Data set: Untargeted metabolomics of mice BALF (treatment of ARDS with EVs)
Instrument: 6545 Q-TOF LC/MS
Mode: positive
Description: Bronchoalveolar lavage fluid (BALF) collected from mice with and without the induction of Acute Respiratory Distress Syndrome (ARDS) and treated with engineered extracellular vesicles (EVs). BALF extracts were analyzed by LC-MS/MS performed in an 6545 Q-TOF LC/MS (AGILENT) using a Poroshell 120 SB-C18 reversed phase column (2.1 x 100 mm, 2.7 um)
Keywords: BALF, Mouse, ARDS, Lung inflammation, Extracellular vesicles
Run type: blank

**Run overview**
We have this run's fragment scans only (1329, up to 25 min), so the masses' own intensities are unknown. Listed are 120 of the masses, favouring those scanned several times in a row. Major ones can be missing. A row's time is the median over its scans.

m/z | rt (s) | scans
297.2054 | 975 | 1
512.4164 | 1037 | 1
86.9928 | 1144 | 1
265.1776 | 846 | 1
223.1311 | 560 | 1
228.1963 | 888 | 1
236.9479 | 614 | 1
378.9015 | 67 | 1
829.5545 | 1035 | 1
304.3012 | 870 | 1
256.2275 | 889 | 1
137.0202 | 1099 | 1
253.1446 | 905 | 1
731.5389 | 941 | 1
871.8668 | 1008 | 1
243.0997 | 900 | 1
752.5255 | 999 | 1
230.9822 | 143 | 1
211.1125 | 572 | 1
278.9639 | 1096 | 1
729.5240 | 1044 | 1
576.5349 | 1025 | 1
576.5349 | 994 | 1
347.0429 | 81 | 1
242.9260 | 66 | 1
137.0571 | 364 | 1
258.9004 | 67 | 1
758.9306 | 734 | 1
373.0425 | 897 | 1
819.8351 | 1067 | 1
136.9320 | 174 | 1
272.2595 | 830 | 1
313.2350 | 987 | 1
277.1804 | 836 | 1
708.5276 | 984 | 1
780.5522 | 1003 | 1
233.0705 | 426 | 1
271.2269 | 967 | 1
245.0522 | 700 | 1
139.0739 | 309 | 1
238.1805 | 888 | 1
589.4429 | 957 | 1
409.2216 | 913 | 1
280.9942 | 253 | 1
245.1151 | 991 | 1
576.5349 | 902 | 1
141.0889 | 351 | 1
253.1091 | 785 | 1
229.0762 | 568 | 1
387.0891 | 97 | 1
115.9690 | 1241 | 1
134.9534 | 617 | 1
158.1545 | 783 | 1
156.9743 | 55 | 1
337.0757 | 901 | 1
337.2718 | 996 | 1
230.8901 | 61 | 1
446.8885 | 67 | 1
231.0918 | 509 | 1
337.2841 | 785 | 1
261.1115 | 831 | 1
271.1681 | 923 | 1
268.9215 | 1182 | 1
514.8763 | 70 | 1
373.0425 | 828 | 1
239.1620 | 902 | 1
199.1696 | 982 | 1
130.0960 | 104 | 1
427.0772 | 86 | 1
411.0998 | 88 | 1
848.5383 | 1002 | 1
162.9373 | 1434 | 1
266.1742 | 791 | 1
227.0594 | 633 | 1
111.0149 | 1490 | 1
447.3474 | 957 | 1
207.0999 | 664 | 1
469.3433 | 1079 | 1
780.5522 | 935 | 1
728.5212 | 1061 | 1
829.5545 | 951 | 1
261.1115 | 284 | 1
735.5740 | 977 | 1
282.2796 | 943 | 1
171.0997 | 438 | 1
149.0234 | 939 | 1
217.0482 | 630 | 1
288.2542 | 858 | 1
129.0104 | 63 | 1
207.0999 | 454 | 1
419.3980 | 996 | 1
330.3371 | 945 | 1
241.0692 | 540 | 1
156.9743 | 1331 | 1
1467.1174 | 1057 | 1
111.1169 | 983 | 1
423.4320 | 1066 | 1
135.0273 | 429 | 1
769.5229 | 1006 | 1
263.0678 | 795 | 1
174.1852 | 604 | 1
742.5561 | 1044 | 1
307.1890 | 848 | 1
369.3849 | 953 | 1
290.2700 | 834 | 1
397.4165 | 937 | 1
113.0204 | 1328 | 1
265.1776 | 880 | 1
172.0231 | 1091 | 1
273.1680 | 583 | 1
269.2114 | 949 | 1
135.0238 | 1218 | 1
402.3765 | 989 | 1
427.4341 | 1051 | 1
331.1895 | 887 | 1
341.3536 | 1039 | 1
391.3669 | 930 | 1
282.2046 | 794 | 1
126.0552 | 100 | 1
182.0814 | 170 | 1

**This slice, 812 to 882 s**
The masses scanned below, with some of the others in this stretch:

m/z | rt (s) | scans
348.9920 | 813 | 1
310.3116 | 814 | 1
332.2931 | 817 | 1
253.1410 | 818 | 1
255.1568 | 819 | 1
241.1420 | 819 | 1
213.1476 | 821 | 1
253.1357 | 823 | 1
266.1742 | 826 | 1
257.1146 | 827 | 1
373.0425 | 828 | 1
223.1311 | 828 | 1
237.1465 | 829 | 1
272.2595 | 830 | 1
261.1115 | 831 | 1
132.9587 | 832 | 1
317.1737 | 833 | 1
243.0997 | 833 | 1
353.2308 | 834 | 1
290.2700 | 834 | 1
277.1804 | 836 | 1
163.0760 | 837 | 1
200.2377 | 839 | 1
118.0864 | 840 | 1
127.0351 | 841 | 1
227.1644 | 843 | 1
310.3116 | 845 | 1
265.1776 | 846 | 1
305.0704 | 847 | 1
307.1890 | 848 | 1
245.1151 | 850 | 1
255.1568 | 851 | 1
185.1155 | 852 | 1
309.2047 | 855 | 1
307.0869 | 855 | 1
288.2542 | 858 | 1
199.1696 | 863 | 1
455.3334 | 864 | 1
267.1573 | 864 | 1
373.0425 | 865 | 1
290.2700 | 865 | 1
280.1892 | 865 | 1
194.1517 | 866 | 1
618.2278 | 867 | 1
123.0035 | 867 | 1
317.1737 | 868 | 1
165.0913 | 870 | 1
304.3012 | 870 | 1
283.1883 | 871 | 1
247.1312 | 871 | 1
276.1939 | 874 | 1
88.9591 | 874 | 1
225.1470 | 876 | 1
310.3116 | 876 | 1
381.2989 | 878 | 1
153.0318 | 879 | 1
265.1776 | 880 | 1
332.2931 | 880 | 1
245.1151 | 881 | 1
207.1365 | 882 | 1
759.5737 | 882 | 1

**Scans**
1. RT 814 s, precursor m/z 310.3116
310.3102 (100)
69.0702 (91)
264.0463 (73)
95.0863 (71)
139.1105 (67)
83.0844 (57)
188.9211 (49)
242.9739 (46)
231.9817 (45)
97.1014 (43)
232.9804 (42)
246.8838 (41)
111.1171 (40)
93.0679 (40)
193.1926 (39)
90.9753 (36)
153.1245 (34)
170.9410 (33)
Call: Best ion formula, uncertain: C20H40NO+. Much of the strong signal is not assigned to this ion.

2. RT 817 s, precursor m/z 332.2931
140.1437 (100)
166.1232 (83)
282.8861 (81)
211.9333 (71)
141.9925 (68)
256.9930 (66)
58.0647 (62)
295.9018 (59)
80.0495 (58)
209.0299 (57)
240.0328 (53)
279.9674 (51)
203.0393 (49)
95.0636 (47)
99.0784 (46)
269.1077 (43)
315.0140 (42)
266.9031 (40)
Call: Best ion formula, uncertain: C20H39NNaO+. This ion alone may not settle the call. Much of the strong signal is not assigned to this ion.

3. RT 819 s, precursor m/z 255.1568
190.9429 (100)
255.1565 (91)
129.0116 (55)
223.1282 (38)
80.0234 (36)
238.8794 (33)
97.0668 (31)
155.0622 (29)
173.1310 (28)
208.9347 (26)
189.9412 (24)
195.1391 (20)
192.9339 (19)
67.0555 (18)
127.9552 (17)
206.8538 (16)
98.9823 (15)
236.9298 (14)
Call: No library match. No formula scored well.

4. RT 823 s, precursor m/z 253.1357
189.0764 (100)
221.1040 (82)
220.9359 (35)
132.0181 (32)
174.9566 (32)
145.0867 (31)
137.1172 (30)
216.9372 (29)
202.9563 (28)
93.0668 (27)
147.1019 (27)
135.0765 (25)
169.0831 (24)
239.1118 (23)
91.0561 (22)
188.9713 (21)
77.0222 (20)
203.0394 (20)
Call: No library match. No formula scored well.

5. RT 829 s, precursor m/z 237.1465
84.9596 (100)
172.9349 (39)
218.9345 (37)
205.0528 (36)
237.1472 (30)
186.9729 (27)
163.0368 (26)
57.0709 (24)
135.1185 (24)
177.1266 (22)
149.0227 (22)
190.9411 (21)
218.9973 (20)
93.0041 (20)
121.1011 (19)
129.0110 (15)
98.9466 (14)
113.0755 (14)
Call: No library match. No formula scored well.

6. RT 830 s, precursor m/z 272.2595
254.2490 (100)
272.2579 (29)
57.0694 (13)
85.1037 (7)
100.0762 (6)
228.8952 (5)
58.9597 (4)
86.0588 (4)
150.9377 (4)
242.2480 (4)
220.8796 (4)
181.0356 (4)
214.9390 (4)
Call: Likely formula C16H33NO2 ([M+H]+, ion C16H34NO2+). This scan alone may not settle the call. Confidence 0.84.
Peaks:
- m/z 272.2579 precursor
- m/z 254.2490 C16H32NO+ (loss of H2O)
- m/z 242.2480 C15H32NO+ (loss of CH2O)
- m/z 100.0762 C5H10NO+ (loss of C11H24O)
- m/z 57.0694 C4H9+

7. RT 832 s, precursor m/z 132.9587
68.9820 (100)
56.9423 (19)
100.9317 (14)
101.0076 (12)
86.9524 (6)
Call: Likely inorganic or metal-containing ion. Confidence 0.80.

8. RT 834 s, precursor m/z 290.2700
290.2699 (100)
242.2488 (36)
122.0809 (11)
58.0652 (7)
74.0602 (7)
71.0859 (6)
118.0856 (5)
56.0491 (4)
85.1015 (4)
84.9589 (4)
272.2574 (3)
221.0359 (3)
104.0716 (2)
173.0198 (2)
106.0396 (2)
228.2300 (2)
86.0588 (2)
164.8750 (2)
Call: [M+H]+ of C16H35NO3; a weak lead is N,N-bis(2-hydroxyethyl)dodecan-1-amine oxide, CCCCCCCCCCCC[N+]([O-])(CCO)CCO or something close to it. Confidence 0.50.
Structure candidates for C16H35NO3 [M+H]+, most likely first:
- N,N-bis(2-hydroxyethyl)dodecan-1-amine oxide, CCCCCCCCCCCC[N+]([O-])(CCO)CCO, p=47%
- none of these, p=53%
Peaks:
- m/z 290.2699 precursor
- m/z 272.2574 C16H34NO2+ (loss of H2O)
- m/z 242.2488 C15H32NO+ (loss of CH4O2)
- m/z 122.0809 C4H12NO3+ (loss of C12H24)
- m/z 118.0856 C5H12NO2+ (loss of C11H24O)
- m/z 104.0716 C4H10NO2+ (loss of C12H26O)
- m/z 85.1015 C6H13+
- m/z 74.0602 C3H8NO+
- m/z 71.0859 C5H11+
- m/z 58.0652 C3H8N+
- m/z 56.0491 C3H6N+

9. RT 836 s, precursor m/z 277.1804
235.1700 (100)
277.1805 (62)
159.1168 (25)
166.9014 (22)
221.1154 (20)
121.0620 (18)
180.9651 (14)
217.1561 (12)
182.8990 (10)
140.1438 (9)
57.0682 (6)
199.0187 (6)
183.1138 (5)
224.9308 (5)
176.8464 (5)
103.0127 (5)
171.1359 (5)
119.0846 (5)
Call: Likely formula C17H24O3 ([M+H]+, ion C17H25O3+). Confidence 0.77.
Structure candidates for C17H24O3 [M+H]+, most likely first:
- CC(=O)OC1CC(C)C2C3C1C2(C)C(=O)C=CC3(C)C, p=6%
- CC(=O)OC1CC(C)C2C3C1C2(C)C=CC(=O)C3(C)C, p=5%
- none of these, p=89%
Peaks:
- m/z 277.1805 precursor
- m/z 235.1700 C15H23O2+ (loss of C2H2O)
- m/z 159.1168 C12H15+ (loss of C5H10O3)
- m/z 119.0846 C9H11+ (loss of C8H14O3)

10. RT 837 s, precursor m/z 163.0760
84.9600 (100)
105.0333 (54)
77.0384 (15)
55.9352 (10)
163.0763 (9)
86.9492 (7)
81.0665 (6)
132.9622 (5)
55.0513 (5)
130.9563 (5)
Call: The ion is C10H11O2+. Much of the strong signal is not assigned to this ion.

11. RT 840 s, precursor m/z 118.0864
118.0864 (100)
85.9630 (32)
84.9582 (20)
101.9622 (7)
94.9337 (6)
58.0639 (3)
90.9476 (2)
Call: Likely inorganic or metal-containing ion. Confidence 0.80.

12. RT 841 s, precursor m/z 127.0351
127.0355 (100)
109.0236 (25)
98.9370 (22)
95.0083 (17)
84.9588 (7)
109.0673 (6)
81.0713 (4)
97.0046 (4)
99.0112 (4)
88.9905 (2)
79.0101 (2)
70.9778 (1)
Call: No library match. No formula scored well. Precursor loses H2O to 109.0236, CH4O to 95.0083.

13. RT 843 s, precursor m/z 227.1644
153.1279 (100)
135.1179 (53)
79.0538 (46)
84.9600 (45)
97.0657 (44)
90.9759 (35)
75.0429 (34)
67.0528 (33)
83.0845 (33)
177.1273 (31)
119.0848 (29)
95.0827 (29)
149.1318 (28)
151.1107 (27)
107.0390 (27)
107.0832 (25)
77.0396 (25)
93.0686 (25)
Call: [M+H]+ of C13H22O3; a weak lead is Methyl dihydrojasmonate, CCCCCC1C(=O)CCC1CC(=O)OC or something close to it. Confidence 0.55.
Structure candidates for C13H22O3 [M+H]+, most likely first:
- Methyl dihydrojasmonate, CCCCCC1C(=O)CCC1CC(=O)OC, p=34%
- methyl 2-[2-(3-methylbutyl)-3-oxocyclopentyl]acetate, COC(=O)CC1CCC(=O)C1CCC(C)C, p=9%
- none of these, p=57%
Peaks:
- m/z 177.1273 C12H17O+
- m/z 153.1279 C10H17O+ (loss of C3H6O2)
- m/z 151.1107 C10H15O+ (loss of C3H8O2)
- m/z 149.1318 C11H17+ (loss of C2H6O3)
- m/z 135.1179 C10H15+ (loss of C3H8O3)
- m/z 119.0848 C9H11+
- m/z 97.0657 C6H9O+ (loss of C7H14O2)
- m/z 83.0845 C6H11+ (loss of C7H12O3)
- m/z 79.0538 C6H7+ (loss of C7H16O3)
- m/z 77.0396 C6H5+
- m/z 75.0429 C3H7O2+ (loss of C10H16O)

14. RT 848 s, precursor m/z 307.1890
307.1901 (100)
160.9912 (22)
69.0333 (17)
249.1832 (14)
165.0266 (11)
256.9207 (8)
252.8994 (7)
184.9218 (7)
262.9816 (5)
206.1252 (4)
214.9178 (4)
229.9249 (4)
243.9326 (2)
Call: Best ion formula, uncertain: C16H28NaO4+. This ion alone may not settle the call.

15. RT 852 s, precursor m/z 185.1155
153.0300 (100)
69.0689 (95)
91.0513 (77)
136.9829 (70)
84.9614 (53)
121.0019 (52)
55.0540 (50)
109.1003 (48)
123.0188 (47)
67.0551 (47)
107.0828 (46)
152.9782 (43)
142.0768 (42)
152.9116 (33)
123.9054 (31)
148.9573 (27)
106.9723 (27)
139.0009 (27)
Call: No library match. No formula scored well.

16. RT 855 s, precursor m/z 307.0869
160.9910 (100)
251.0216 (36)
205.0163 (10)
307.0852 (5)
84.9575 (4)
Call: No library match. Formula candidates: C12H19O7S+, score 0.18.

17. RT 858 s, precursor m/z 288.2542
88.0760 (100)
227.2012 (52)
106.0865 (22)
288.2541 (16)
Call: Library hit: Lauryl diethanolamide; C16H33NO3; [M+H]+; CCCCCCCCCCCC(=O)N(CCO)CCO. Chain isomers are possible.
Peaks:
- m/z 288.2541 precursor
- m/z 227.2012 C14H27O2+ (loss of C2H7NO)
- m/z 106.0865 C4H12NO2+ (loss of C12H22O)
- m/z 88.0760 C4H10NO+

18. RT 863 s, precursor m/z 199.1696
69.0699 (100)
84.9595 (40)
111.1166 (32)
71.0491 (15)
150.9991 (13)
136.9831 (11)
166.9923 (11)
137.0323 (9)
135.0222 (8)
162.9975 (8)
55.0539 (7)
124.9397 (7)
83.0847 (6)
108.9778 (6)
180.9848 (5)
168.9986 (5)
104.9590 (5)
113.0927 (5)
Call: Likely formula C12H22O2 ([M+H]+, ion C12H23O2+). Confidence 0.86.
Peaks:
- m/z 111.1166 C8H15+ (loss of C4H8O2)
- m/z 83.0847 C6H11+ (loss of C6H12O2)
- m/z 71.0491 C4H7O+ (loss of C8H16O)
- m/z 69.0699 C5H9+ (loss of C7H14O2)
- m/z 55.0539 C4H7+ (loss of C8H16O2)

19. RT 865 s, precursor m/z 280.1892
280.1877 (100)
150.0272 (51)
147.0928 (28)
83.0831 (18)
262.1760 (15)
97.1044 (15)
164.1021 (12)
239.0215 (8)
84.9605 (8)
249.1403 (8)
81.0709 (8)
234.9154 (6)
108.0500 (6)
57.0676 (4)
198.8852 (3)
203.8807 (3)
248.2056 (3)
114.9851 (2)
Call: Best ion formula, uncertain: C14H27NNaO3+. This ion alone may not settle the call.

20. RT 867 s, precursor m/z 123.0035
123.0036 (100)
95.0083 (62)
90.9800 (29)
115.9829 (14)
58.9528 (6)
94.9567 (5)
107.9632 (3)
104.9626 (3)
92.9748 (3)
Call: Likely inorganic or metal-containing ion. Confidence 0.80.

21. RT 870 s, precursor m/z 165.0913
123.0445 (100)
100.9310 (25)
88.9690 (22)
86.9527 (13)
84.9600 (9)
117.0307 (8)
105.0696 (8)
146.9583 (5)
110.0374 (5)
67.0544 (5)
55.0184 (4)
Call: Likely formula C10H12O2 ([M+H]+, ion C10H13O2+). Confidence 0.95.
Peaks:
- m/z 123.0445 C7H7O2+ (loss of C3H6)
- m/z 105.0696 C8H9+ (loss of C2H4O2)
- m/z 67.0544 C5H7+ (loss of C5H6O2)
- m/z 55.0184 C3H3O+ (loss of C7H10O)

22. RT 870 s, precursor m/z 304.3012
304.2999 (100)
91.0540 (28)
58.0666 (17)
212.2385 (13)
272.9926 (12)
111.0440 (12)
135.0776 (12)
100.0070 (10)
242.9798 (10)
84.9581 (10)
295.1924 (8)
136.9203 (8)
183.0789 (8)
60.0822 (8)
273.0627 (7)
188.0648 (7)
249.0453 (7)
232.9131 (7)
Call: Best ion formula, uncertain: C21H38N+.

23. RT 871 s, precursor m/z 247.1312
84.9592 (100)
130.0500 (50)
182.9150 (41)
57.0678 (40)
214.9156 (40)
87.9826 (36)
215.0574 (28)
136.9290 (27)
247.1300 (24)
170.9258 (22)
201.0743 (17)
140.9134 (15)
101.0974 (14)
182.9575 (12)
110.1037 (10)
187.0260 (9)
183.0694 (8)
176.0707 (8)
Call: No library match. No formula scored well.

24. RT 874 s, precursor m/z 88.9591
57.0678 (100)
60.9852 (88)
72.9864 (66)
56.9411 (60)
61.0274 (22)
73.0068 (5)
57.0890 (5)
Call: Likely inorganic or metal-containing ion. Confidence 0.80.

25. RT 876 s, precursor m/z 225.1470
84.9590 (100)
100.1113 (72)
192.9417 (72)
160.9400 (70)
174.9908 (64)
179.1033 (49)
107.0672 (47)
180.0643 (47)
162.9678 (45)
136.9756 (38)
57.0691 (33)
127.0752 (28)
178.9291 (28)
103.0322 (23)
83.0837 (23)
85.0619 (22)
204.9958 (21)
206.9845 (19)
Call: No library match. No formula scored well. Precursor loses C2H6O to 179.1033.

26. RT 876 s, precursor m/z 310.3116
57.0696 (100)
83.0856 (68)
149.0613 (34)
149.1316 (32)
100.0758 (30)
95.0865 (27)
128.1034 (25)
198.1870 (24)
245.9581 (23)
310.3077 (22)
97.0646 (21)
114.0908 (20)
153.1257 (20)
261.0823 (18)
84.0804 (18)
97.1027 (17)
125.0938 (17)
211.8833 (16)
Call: Tentatively the lipid FA 20:1 amide (C20H39NO, [M+H]+).

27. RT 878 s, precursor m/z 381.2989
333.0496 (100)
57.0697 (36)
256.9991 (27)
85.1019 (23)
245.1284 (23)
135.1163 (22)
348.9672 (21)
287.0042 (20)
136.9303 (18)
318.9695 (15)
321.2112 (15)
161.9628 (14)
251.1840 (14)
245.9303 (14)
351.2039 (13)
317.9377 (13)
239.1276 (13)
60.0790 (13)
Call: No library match. No formula scored well.

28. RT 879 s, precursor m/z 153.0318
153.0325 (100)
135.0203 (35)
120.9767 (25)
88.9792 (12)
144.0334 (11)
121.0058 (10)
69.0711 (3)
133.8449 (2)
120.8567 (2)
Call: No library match. No formula scored well. Precursor loses H2O to 135.0203, CH4O to 121.0058.

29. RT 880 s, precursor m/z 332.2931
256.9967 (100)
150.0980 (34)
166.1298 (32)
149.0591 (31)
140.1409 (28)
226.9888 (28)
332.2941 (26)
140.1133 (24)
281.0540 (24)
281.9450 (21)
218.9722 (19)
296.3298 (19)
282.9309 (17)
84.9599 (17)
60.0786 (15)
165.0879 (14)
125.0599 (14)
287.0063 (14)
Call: Appears at about the same time as scan 26, and together they fit one molecule, C20H39NO, as [M+H]+ there and [M+Na]+ here. So this ion is probably C20H39NNaO+.

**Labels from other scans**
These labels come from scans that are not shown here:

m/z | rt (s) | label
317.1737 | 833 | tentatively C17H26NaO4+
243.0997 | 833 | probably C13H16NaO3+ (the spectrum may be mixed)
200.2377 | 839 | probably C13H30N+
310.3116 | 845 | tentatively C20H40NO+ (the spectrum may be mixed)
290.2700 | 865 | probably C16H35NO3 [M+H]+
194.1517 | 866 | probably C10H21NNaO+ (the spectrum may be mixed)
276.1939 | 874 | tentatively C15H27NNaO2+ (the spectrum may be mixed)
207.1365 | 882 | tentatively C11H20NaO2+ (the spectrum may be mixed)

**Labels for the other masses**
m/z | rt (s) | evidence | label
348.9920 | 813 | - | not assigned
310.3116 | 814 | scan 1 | tentatively C20H40NO+ (the spectrum may be mixed)
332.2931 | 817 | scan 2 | tentatively C20H39NNaO+ (the spectrum may be mixed)
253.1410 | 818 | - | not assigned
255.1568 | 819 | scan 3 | not assigned
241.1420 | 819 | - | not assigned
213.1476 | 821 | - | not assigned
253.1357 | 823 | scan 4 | not assigned
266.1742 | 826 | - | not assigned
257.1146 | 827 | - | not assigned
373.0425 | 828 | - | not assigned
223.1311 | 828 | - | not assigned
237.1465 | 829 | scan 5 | not assigned
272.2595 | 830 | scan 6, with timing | probably [M+H-H2O]+ of the molecule that gives 290.2700 (tentatively N,N-bis(2-hydroxyethyl)dodecan-1-amine oxide or an isomer), usually a lab contaminant
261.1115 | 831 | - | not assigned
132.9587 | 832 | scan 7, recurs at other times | probably an inorganic or metal-containing ion (perhaps background, or a peak's tail)
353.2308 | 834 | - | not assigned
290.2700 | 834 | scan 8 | tentatively N,N-bis(2-hydroxyethyl)dodecan-1-amine oxide or an isomer, C16H35NO3 [M+H]+, usually a lab contaminant
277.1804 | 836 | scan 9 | probably C17H24O3 [M+H]+
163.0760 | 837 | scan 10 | probably C10H11O2+ (the spectrum may be mixed)
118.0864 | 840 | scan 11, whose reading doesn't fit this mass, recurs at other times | not assigned (perhaps background, or a peak's tail)
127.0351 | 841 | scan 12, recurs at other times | not assigned (perhaps background, or a peak's tail)
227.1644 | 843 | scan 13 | tentatively Methyl dihydrojasmonate or an isomer, C13H22O3 [M+H]+
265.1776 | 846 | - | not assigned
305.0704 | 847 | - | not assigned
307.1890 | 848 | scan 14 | tentatively C16H28NaO4+
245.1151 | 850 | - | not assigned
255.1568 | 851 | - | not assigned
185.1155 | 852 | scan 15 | not assigned
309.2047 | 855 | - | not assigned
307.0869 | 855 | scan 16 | not assigned
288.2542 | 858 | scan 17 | putatively Lauryl diethanolamide or an isomer, C16H33NO3 [M+H]+, usually a lab contaminant
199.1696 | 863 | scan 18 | probably C12H22O2 [M+H]+
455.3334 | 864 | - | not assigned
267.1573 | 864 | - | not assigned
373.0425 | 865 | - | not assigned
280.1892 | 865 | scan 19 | tentatively C14H27NNaO3+
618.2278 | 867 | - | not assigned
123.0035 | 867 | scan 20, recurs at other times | probably an inorganic or metal-containing ion (perhaps background, or a peak's tail)
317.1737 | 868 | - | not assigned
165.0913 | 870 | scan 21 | probably C10H12O2 [M+H]+
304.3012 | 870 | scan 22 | tentatively C21H38N+
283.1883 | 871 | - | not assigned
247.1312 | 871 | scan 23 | not assigned
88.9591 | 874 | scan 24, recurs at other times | probably an inorganic or metal-containing ion (perhaps background, or a peak's tail)
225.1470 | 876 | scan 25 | not assigned
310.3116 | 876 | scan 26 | tentatively FA 20:1 amide, C20H39NO [M+H]+
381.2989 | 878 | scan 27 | not assigned
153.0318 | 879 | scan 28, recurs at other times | not assigned (perhaps background, or a peak's tail)
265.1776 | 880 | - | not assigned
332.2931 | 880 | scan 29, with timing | probably [M+Na]+ of the molecule that gives 310.3116 (tentatively FA 20:1 amide)
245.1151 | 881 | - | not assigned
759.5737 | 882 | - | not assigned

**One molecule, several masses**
- At 834 s, 2 masses probably come from one molecule, tentatively N,N-bis(2-hydroxyethyl)dodecan-1-amine oxide or an isomer (C16H35NO3), usually a lab contaminant: 290.2700 [M+H]+ and 272.2595 [M+H-H2O]+.
- At 876 s, 2 masses probably come from one molecule, tentatively FA 20:1 amide (C20H39NO): 310.3116 [M+H]+ and 332.2931 [M+Na]+.